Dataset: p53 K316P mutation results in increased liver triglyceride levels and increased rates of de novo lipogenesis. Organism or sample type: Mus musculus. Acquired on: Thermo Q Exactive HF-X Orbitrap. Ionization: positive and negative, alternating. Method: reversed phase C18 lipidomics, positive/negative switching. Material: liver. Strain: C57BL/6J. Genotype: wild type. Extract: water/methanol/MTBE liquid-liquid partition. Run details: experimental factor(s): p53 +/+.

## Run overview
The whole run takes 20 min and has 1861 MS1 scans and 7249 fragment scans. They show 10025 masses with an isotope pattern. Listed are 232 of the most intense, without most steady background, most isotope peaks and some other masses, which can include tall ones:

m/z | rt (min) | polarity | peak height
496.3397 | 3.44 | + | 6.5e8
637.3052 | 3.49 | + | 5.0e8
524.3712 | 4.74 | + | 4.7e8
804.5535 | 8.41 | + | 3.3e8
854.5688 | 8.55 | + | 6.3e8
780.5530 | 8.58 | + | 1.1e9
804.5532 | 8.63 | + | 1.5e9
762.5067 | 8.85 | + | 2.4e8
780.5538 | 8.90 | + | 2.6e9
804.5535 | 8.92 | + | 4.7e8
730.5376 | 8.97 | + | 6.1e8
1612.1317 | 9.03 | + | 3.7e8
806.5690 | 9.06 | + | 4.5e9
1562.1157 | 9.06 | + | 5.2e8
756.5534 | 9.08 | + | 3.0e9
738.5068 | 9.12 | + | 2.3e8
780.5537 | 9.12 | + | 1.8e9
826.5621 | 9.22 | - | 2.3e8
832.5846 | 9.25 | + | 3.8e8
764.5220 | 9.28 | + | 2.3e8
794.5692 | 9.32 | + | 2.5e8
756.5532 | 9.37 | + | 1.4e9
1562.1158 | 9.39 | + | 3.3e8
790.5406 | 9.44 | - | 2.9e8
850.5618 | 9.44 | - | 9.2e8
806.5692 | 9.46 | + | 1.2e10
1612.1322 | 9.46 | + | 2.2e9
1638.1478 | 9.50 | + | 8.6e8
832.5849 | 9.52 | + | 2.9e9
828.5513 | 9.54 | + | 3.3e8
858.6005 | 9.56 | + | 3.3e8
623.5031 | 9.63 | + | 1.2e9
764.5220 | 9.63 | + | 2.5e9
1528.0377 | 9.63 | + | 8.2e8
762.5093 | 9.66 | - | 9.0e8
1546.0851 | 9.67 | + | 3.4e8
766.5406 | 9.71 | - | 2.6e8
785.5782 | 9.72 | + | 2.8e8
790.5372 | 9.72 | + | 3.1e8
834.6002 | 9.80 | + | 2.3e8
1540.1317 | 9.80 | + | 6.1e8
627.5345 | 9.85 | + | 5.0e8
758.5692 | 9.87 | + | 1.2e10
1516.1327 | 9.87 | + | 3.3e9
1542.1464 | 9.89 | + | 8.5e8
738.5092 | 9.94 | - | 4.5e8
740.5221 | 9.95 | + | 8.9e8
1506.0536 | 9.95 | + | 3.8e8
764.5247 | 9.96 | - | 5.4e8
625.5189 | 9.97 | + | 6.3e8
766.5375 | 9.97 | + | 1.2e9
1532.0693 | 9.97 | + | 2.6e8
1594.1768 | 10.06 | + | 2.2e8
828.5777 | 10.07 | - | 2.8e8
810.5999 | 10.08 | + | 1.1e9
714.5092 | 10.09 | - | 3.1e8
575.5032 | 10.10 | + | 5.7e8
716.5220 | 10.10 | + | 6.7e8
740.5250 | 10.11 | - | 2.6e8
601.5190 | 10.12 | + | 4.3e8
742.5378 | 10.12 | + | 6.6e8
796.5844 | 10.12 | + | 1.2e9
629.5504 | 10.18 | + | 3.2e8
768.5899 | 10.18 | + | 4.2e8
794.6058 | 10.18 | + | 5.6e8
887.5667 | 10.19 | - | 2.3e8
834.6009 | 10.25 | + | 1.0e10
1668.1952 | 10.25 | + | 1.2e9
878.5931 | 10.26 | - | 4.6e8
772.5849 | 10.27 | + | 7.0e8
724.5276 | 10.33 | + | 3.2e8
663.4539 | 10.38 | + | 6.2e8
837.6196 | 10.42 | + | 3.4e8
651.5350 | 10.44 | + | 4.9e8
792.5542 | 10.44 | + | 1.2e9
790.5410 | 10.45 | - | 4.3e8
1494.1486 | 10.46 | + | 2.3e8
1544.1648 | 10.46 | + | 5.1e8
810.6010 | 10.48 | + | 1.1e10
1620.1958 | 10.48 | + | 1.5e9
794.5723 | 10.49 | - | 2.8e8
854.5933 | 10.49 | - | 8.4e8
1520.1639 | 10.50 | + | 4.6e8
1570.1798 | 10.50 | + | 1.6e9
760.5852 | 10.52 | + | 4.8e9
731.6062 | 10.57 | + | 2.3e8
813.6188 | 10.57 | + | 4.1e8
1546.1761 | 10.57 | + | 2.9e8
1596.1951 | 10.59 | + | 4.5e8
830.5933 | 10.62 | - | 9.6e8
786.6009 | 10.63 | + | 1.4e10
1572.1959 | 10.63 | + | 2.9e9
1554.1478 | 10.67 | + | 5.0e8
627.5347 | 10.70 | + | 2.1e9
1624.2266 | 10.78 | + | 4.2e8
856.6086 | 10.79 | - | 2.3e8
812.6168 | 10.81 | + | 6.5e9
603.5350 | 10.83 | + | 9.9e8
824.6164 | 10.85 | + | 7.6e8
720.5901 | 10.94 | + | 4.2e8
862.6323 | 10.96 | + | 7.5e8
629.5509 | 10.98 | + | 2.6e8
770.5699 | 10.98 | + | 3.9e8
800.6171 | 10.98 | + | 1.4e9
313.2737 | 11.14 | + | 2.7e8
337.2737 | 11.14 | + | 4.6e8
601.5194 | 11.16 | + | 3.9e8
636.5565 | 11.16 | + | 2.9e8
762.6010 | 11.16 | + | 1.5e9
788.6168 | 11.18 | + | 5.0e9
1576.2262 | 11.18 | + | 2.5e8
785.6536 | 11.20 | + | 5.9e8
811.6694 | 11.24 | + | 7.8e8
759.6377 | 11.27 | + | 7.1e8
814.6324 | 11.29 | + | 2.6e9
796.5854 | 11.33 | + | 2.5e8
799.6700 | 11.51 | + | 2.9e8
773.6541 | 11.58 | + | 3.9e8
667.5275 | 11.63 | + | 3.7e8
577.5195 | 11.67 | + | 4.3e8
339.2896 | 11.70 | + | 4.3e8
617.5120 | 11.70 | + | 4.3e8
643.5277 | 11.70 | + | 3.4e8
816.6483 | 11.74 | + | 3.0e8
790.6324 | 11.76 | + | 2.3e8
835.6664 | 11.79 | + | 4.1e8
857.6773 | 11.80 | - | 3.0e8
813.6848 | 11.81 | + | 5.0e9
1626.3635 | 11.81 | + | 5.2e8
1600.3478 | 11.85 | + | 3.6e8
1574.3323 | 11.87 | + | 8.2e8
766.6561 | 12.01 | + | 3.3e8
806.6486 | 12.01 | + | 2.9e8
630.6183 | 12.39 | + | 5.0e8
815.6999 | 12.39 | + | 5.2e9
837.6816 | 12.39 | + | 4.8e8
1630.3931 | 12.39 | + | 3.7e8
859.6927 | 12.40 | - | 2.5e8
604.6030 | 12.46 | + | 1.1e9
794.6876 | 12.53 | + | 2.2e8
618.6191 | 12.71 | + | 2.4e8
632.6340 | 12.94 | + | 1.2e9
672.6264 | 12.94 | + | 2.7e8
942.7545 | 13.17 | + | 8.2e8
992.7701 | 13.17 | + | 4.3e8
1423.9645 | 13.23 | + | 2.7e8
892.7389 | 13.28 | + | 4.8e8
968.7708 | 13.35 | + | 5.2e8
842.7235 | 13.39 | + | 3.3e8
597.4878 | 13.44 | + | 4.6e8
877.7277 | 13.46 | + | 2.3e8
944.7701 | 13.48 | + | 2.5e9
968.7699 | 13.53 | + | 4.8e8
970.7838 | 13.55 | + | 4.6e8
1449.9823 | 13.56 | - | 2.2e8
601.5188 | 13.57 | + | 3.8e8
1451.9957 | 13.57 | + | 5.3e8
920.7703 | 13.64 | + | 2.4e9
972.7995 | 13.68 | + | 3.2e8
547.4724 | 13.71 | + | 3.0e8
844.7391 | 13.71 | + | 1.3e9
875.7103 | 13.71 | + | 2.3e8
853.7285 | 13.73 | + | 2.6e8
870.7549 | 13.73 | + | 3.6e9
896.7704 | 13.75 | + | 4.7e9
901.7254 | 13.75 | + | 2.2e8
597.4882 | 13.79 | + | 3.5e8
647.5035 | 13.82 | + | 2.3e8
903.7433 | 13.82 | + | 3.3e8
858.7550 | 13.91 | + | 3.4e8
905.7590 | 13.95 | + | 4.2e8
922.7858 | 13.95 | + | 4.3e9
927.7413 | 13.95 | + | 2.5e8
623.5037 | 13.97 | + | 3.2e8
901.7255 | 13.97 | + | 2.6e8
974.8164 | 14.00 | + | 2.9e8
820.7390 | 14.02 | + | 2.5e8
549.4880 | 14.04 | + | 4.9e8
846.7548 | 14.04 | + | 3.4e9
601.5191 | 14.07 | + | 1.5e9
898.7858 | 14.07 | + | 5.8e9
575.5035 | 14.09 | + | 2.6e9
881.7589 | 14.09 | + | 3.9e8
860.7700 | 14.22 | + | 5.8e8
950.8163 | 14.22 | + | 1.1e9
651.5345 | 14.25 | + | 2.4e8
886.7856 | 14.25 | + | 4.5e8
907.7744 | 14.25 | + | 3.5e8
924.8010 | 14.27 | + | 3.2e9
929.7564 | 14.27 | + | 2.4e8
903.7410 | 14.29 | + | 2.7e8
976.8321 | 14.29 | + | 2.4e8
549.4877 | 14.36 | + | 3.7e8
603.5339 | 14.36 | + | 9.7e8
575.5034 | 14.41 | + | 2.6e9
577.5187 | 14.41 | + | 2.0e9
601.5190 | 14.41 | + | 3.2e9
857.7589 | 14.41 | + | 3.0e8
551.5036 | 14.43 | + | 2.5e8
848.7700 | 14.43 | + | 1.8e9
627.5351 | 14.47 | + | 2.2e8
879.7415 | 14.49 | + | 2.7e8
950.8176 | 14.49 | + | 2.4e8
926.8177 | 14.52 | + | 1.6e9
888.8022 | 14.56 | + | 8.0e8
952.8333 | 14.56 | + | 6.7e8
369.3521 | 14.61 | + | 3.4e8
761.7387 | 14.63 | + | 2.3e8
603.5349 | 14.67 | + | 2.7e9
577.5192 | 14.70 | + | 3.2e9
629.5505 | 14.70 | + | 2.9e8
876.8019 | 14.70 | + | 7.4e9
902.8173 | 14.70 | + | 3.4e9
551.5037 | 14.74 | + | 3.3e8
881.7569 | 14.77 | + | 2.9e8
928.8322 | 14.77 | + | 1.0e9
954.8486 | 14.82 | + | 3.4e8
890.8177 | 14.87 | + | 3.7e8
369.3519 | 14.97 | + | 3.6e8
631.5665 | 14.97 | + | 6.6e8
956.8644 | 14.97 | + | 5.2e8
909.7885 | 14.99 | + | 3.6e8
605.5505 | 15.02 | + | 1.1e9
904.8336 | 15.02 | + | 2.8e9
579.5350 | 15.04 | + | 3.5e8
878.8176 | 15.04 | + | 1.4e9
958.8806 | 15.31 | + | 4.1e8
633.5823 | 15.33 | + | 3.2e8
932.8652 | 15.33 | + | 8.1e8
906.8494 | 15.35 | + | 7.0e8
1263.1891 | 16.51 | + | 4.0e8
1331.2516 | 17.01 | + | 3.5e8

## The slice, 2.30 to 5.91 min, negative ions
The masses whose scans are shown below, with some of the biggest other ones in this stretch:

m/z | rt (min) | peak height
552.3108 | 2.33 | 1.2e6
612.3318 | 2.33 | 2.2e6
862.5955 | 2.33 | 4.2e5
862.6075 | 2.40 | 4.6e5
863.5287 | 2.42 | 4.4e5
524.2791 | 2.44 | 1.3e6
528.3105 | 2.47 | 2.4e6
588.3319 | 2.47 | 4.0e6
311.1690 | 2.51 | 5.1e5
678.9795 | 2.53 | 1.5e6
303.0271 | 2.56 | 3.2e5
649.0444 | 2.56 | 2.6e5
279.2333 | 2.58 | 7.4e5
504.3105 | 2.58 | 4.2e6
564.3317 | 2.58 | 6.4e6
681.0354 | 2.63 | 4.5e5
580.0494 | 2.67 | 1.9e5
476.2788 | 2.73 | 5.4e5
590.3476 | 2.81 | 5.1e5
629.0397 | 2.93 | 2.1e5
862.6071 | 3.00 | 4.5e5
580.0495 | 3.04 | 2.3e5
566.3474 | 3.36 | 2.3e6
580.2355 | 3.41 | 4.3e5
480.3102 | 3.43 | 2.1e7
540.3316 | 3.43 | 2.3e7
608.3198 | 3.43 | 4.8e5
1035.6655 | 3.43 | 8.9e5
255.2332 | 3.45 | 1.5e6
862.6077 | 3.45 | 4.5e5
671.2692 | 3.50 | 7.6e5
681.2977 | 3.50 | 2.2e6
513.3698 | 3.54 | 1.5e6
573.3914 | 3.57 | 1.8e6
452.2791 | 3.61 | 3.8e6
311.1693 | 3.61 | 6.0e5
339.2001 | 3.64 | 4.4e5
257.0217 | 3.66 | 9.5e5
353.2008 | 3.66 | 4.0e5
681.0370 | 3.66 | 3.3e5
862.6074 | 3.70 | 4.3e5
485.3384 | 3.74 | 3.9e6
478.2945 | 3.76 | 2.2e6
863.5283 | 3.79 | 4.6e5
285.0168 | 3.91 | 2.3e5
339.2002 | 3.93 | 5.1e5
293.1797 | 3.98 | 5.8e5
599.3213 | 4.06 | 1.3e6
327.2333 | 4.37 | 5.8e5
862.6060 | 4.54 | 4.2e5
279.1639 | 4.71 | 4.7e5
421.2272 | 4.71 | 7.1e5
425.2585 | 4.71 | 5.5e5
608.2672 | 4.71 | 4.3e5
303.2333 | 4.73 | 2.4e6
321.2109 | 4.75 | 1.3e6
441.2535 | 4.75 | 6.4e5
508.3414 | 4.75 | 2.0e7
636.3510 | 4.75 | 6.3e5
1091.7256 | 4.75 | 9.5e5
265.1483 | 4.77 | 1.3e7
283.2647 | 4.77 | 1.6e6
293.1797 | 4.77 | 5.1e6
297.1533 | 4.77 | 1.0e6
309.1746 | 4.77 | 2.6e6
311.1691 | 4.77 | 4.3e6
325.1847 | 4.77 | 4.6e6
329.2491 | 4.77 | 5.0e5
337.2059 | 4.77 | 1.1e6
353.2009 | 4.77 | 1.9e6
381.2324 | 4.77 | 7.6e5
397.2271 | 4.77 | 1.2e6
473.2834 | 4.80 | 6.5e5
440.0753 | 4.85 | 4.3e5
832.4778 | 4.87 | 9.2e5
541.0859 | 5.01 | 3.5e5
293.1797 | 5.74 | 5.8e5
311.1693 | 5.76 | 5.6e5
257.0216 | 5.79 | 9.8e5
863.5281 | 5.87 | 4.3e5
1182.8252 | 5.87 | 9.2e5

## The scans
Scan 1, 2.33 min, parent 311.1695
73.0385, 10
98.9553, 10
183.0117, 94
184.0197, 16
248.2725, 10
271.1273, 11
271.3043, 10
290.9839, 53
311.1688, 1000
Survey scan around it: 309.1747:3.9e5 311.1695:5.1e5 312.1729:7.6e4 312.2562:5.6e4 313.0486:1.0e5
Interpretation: Ion C17H27O3S-, likely [M-H]- of C17H28O3S; structure open.

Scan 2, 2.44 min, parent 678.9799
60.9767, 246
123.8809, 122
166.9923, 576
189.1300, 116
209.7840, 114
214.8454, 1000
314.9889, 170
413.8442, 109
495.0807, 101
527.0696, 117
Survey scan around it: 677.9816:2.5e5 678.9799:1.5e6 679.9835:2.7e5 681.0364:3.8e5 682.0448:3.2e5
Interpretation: Likely inorganic or metal-containing ion.

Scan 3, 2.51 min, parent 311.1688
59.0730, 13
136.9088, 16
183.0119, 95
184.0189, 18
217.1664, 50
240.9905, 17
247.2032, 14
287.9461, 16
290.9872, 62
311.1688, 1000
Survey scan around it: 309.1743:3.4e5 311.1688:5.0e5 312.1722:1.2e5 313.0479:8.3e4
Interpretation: Ion C17H27O3S-, likely [M-H]- of C17H28O3S; structure open.

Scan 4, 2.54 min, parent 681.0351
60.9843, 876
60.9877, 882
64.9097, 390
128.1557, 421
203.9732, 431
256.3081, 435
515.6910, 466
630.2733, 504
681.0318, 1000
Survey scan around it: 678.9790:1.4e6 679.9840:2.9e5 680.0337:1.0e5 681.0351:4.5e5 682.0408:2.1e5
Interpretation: Likely inorganic or metal-containing ion.

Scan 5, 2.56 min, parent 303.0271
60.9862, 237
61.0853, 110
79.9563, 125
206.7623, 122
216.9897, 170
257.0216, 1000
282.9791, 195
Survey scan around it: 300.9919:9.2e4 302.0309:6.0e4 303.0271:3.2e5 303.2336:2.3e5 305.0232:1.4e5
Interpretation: Mass differences fit CH2O2 to 257.0216. Candidate ion formulas, none certain: C14H11N2O2S2- 0.45. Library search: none.

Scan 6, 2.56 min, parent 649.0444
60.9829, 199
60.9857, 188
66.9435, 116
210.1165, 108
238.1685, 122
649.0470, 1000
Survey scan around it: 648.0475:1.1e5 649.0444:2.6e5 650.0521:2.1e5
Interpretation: Likely inorganic or metal-containing ion.

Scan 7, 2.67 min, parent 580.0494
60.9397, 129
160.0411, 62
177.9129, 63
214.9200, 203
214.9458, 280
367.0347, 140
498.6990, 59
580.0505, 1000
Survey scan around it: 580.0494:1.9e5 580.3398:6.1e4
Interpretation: Likely inorganic or metal-containing ion.

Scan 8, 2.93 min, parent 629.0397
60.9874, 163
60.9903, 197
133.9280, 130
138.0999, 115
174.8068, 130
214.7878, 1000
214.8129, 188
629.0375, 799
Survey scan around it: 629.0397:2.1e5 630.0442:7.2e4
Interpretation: Likely inorganic or metal-containing ion.

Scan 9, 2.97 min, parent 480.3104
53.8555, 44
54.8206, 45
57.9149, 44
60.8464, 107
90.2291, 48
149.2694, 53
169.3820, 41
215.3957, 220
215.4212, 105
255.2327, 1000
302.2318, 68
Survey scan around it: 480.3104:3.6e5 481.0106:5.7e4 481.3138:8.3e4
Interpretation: Best ion formula, uncertain: C23H47NO7P-.
Possible structures for C23H48NO7P [M-H]- (probability):
CCCCCCCCCCCCCCCC(=O)OCC(O)COP(=O)(O)OCCN(C)C (22%)
CCCCCCCCCCCCCCCC(=O)OC(COCC)COP(=O)(O)OCCN (5%)
something else (73%)
Peak assignments:
255.2327 C16H31O2-

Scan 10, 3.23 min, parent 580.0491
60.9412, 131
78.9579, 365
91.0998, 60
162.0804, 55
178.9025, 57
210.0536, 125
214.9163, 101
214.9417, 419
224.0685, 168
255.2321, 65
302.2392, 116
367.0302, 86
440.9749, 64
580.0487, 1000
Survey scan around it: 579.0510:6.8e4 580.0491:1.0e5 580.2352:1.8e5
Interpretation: Likely inorganic or metal-containing ion. This scan alone may not settle the call. The spectrum may be mixed.

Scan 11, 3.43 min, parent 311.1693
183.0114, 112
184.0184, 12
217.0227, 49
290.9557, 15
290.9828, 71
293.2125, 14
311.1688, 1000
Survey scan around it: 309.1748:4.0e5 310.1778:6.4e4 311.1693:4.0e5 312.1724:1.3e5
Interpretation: Ion formula C17H27O3S-; adduct and structure open. This scan alone may not settle the call.

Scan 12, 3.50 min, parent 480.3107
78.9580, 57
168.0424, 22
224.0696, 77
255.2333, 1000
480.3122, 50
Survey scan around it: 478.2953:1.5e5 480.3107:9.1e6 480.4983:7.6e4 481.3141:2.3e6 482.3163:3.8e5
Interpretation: Ion C23H47NO7P-, likely [M-H]- of C23H48NO7P; structure open. Class: Glycerophospholipids.
Peak assignments:
224.0696 C7H15NO5P-
255.2333 C16H31O2-
480.3122 C23H47NO7P- (precursor)

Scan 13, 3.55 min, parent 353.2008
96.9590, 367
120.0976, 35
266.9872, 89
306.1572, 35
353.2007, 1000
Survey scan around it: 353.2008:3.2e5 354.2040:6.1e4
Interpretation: Ion formula C16H33O6S-; adduct and structure open. This ion alone may not settle the call.

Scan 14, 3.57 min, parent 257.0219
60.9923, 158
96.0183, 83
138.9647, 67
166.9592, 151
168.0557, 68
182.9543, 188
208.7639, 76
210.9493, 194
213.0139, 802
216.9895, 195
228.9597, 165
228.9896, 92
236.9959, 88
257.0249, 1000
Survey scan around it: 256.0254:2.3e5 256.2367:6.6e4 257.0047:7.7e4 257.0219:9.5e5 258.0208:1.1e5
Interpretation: Reads as nickel adduct ion (NiC6H16N2O3Cl-). This scan alone may not settle the call.

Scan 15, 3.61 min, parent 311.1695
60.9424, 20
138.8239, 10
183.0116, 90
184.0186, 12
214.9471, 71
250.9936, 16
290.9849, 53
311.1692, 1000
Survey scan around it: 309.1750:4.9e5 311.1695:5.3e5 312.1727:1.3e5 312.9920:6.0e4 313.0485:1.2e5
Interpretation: Ion C17H27O3S-, likely [M-H]- of C17H28O3S; structure open.

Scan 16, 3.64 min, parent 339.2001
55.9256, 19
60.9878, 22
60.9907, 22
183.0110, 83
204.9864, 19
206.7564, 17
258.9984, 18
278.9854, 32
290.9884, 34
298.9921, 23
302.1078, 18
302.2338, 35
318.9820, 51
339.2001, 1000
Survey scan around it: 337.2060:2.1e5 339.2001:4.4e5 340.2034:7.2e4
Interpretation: Best ion formula, uncertain: C19H31O3S-. This scan alone may not settle the call.

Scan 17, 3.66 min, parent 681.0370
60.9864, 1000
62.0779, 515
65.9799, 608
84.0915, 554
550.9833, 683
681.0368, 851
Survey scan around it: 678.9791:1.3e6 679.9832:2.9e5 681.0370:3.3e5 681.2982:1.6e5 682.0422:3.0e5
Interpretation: Likely inorganic or metal-containing ion.

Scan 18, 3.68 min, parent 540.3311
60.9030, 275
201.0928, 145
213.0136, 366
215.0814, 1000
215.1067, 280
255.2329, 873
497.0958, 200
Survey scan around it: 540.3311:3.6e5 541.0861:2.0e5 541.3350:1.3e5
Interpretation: Tentatively the lipid LPC 16:0 (C24H50NO7P, [M+HCOO]-).
Peak assignments:
201.0928 C13H13O2-
215.0814 C9H13NO5-•
215.1067 C7H20O5P-
255.2329 C16H31O2-

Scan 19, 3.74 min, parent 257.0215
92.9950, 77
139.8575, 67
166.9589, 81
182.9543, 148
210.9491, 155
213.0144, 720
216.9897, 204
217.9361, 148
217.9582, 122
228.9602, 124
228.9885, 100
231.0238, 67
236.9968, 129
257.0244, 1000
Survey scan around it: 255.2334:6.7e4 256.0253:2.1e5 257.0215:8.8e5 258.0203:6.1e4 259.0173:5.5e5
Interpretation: Reads as nickel adduct ion (NiC6H16N2O3Cl-).

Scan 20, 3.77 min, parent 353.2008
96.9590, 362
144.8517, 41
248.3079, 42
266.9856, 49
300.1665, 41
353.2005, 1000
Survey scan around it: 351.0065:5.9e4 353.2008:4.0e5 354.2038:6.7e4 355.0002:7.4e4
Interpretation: Ion formula C16H33O6S-; adduct and structure open. This ion alone may not settle the call.

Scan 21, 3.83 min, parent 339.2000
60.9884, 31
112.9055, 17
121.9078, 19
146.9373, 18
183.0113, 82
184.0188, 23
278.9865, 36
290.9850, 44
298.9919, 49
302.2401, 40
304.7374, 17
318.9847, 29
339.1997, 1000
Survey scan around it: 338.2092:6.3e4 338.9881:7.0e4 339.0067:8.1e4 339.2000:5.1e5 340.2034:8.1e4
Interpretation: Ion C19H31O3S-, likely [M-H]- of C19H32O3S; structure open.

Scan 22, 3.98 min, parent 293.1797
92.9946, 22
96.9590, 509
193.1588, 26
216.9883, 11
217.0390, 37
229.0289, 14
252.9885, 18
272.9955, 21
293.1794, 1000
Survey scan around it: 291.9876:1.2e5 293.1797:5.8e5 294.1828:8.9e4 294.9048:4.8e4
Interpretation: Ion C14H29O4S-, likely [M-H]- of C14H30O4S; structure open.

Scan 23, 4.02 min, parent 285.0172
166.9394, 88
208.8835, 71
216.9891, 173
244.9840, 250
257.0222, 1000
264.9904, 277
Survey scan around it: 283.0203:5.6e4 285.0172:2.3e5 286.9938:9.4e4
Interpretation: Mass differences fit CO to 257.0222. Candidate ion formulas, none certain: C11H10O7P- 0.70. If right, neutral C11H11O7P, [M-H]-. Under C11H10O7P-: peaks explained: 257.0222 C10H10O6P-, 166.9394 C2O7P-. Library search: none.

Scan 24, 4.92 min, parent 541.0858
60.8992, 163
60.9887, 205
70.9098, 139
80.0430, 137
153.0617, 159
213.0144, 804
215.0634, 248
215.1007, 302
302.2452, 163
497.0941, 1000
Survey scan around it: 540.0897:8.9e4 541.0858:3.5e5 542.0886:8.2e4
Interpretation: Candidate ion formulas, none certain: C30H16F3N2O3S- 0.24. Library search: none.

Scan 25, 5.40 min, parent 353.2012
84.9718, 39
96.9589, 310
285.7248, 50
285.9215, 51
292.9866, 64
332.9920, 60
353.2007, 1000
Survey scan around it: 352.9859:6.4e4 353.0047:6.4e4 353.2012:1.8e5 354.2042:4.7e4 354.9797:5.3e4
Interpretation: Best ion formula, uncertain: C16H33O6S-. This ion alone may not settle the call.

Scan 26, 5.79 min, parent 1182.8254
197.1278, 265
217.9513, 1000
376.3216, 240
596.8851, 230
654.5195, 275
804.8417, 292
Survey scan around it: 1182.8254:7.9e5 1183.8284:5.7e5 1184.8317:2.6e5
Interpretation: Best ion formula, uncertain: C62H108N11O11-. This ion alone may not settle the call. Some main peaks are unassigned, so the spectrum may be mixed.

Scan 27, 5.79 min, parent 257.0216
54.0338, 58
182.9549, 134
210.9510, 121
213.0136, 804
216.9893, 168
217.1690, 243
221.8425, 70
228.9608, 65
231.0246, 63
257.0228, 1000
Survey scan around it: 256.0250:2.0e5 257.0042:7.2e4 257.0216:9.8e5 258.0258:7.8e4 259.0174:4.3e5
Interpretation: Reads as nickel adduct ion (NiC6H16N2O3Cl-). This scan alone may not settle the call.

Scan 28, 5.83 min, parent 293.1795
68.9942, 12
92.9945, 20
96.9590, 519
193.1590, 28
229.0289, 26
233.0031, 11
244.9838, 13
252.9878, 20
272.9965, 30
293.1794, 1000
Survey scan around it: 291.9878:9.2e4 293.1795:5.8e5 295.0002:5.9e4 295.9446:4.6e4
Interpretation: Ion C14H29O4S-, likely [M-H]- of C14H30O4S; structure open.

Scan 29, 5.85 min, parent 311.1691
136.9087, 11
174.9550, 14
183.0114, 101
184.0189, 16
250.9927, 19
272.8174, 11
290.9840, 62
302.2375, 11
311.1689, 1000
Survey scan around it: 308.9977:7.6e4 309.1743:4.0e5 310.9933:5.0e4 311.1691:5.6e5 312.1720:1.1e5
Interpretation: Ion C17H27O3S-, likely [M-H]- of C17H28O3S; structure open.

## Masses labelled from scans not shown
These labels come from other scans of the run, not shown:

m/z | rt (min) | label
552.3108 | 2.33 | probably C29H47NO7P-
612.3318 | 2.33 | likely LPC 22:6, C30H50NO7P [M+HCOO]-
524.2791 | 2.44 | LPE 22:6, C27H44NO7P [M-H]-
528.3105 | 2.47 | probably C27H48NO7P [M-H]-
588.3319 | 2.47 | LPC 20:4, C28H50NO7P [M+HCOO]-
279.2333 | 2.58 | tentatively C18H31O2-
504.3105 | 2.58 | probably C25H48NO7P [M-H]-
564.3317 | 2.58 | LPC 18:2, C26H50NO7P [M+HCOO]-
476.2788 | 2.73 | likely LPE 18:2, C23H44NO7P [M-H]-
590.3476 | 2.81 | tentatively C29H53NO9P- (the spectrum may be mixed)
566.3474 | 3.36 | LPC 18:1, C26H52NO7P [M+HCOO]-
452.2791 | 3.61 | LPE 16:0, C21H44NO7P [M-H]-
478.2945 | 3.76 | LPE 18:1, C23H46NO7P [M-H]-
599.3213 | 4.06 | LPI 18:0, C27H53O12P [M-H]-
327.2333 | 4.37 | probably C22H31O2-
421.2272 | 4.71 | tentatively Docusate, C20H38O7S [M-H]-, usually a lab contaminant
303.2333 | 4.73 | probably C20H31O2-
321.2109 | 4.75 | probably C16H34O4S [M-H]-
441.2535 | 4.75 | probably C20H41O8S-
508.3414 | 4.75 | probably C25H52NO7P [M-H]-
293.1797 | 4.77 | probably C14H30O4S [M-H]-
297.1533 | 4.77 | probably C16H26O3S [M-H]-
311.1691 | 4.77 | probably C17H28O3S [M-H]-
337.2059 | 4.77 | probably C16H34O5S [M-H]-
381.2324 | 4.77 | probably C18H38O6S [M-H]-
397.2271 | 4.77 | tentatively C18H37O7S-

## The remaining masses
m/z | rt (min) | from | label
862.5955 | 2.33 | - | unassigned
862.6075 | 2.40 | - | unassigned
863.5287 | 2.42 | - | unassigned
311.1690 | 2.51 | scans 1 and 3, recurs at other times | probably C17H28O3S [M-H]- (perhaps background, or a peak's tail)
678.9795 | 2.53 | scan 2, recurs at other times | probably an inorganic or metal-containing ion (perhaps background, or a peak's tail)
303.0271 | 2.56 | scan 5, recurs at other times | unassigned (perhaps background, or a peak's tail)
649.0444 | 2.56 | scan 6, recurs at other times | probably an inorganic or metal-containing ion (perhaps background, or a peak's tail)
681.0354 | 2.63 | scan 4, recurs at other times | probably an inorganic or metal-containing ion (perhaps background, or a peak's tail)
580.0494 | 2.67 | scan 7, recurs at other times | probably an inorganic or metal-containing ion (perhaps background, or a peak's tail)
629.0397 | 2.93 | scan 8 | probably an inorganic or metal-containing ion
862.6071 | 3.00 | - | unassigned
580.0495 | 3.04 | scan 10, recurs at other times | probably an inorganic or metal-containing ion (perhaps background, or a peak's tail)
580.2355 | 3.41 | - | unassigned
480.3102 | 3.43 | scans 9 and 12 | probably C23H48NO7P [M-H]-
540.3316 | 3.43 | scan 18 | tentatively LPC 16:0, C24H50NO7P [M+HCOO]-
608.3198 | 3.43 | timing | probably [M+HCOO+HCOONa]- of the molecule that gives 540.3316 (tentatively LPC 16:0)
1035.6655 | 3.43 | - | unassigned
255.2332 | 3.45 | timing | probably an in-source fragment of the molecule that gives 540.3316 (tentatively LPC 16:0)
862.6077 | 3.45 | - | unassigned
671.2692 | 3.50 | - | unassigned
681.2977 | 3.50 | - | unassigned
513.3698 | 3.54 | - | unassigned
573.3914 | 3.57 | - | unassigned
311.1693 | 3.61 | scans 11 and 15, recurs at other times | probably C17H28O3S [M-H]- (perhaps background, or a peak's tail)
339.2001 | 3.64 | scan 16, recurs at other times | tentatively C19H31O3S- (perhaps background, or a peak's tail)
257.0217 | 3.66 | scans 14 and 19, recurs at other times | probably a nickel adduct ion (perhaps background, or a peak's tail)
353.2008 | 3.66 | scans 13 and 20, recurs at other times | probably C16H33O6S- (perhaps background, or a peak's tail)
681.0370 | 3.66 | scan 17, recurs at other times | probably an inorganic or metal-containing ion (perhaps background, or a peak's tail)
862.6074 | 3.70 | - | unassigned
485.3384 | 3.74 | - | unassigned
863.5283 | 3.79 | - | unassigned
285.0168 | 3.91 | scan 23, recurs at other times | unassigned (perhaps background, or a peak's tail)
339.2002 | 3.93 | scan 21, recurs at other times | probably C19H32O3S [M-H]- (perhaps background, or a peak's tail)
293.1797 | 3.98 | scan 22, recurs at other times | probably C14H30O4S [M-H]- (perhaps background, or a peak's tail)
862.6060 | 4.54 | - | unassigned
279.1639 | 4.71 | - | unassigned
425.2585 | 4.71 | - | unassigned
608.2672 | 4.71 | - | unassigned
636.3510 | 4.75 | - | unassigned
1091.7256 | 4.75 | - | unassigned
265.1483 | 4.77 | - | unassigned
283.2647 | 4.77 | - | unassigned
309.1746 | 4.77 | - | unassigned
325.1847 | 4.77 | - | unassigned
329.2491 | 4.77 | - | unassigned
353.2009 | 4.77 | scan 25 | tentatively C16H33O6S-
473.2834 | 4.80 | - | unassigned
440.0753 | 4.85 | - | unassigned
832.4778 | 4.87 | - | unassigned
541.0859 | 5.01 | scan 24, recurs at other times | unassigned (perhaps background, or a peak's tail)
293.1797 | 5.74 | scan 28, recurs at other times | probably C14H30O4S [M-H]- (perhaps background, or a peak's tail)
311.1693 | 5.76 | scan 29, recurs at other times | probably C17H28O3S [M-H]- (perhaps background, or a peak's tail)
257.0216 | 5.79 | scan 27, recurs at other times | probably a nickel adduct ion (perhaps background, or a peak's tail)
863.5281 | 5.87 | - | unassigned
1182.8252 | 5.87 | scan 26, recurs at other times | tentatively C62H108N11O11- (the spectrum may be mixed) (perhaps background, or a peak's tail)

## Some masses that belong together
- At 3.43 min, 3 masses probably come from one molecule, tentatively LPC 16:0 (C24H50NO7P): 540.3316 [M+HCOO]-, 608.3198 [M+HCOO+HCOONa]- and 255.2332 fragment.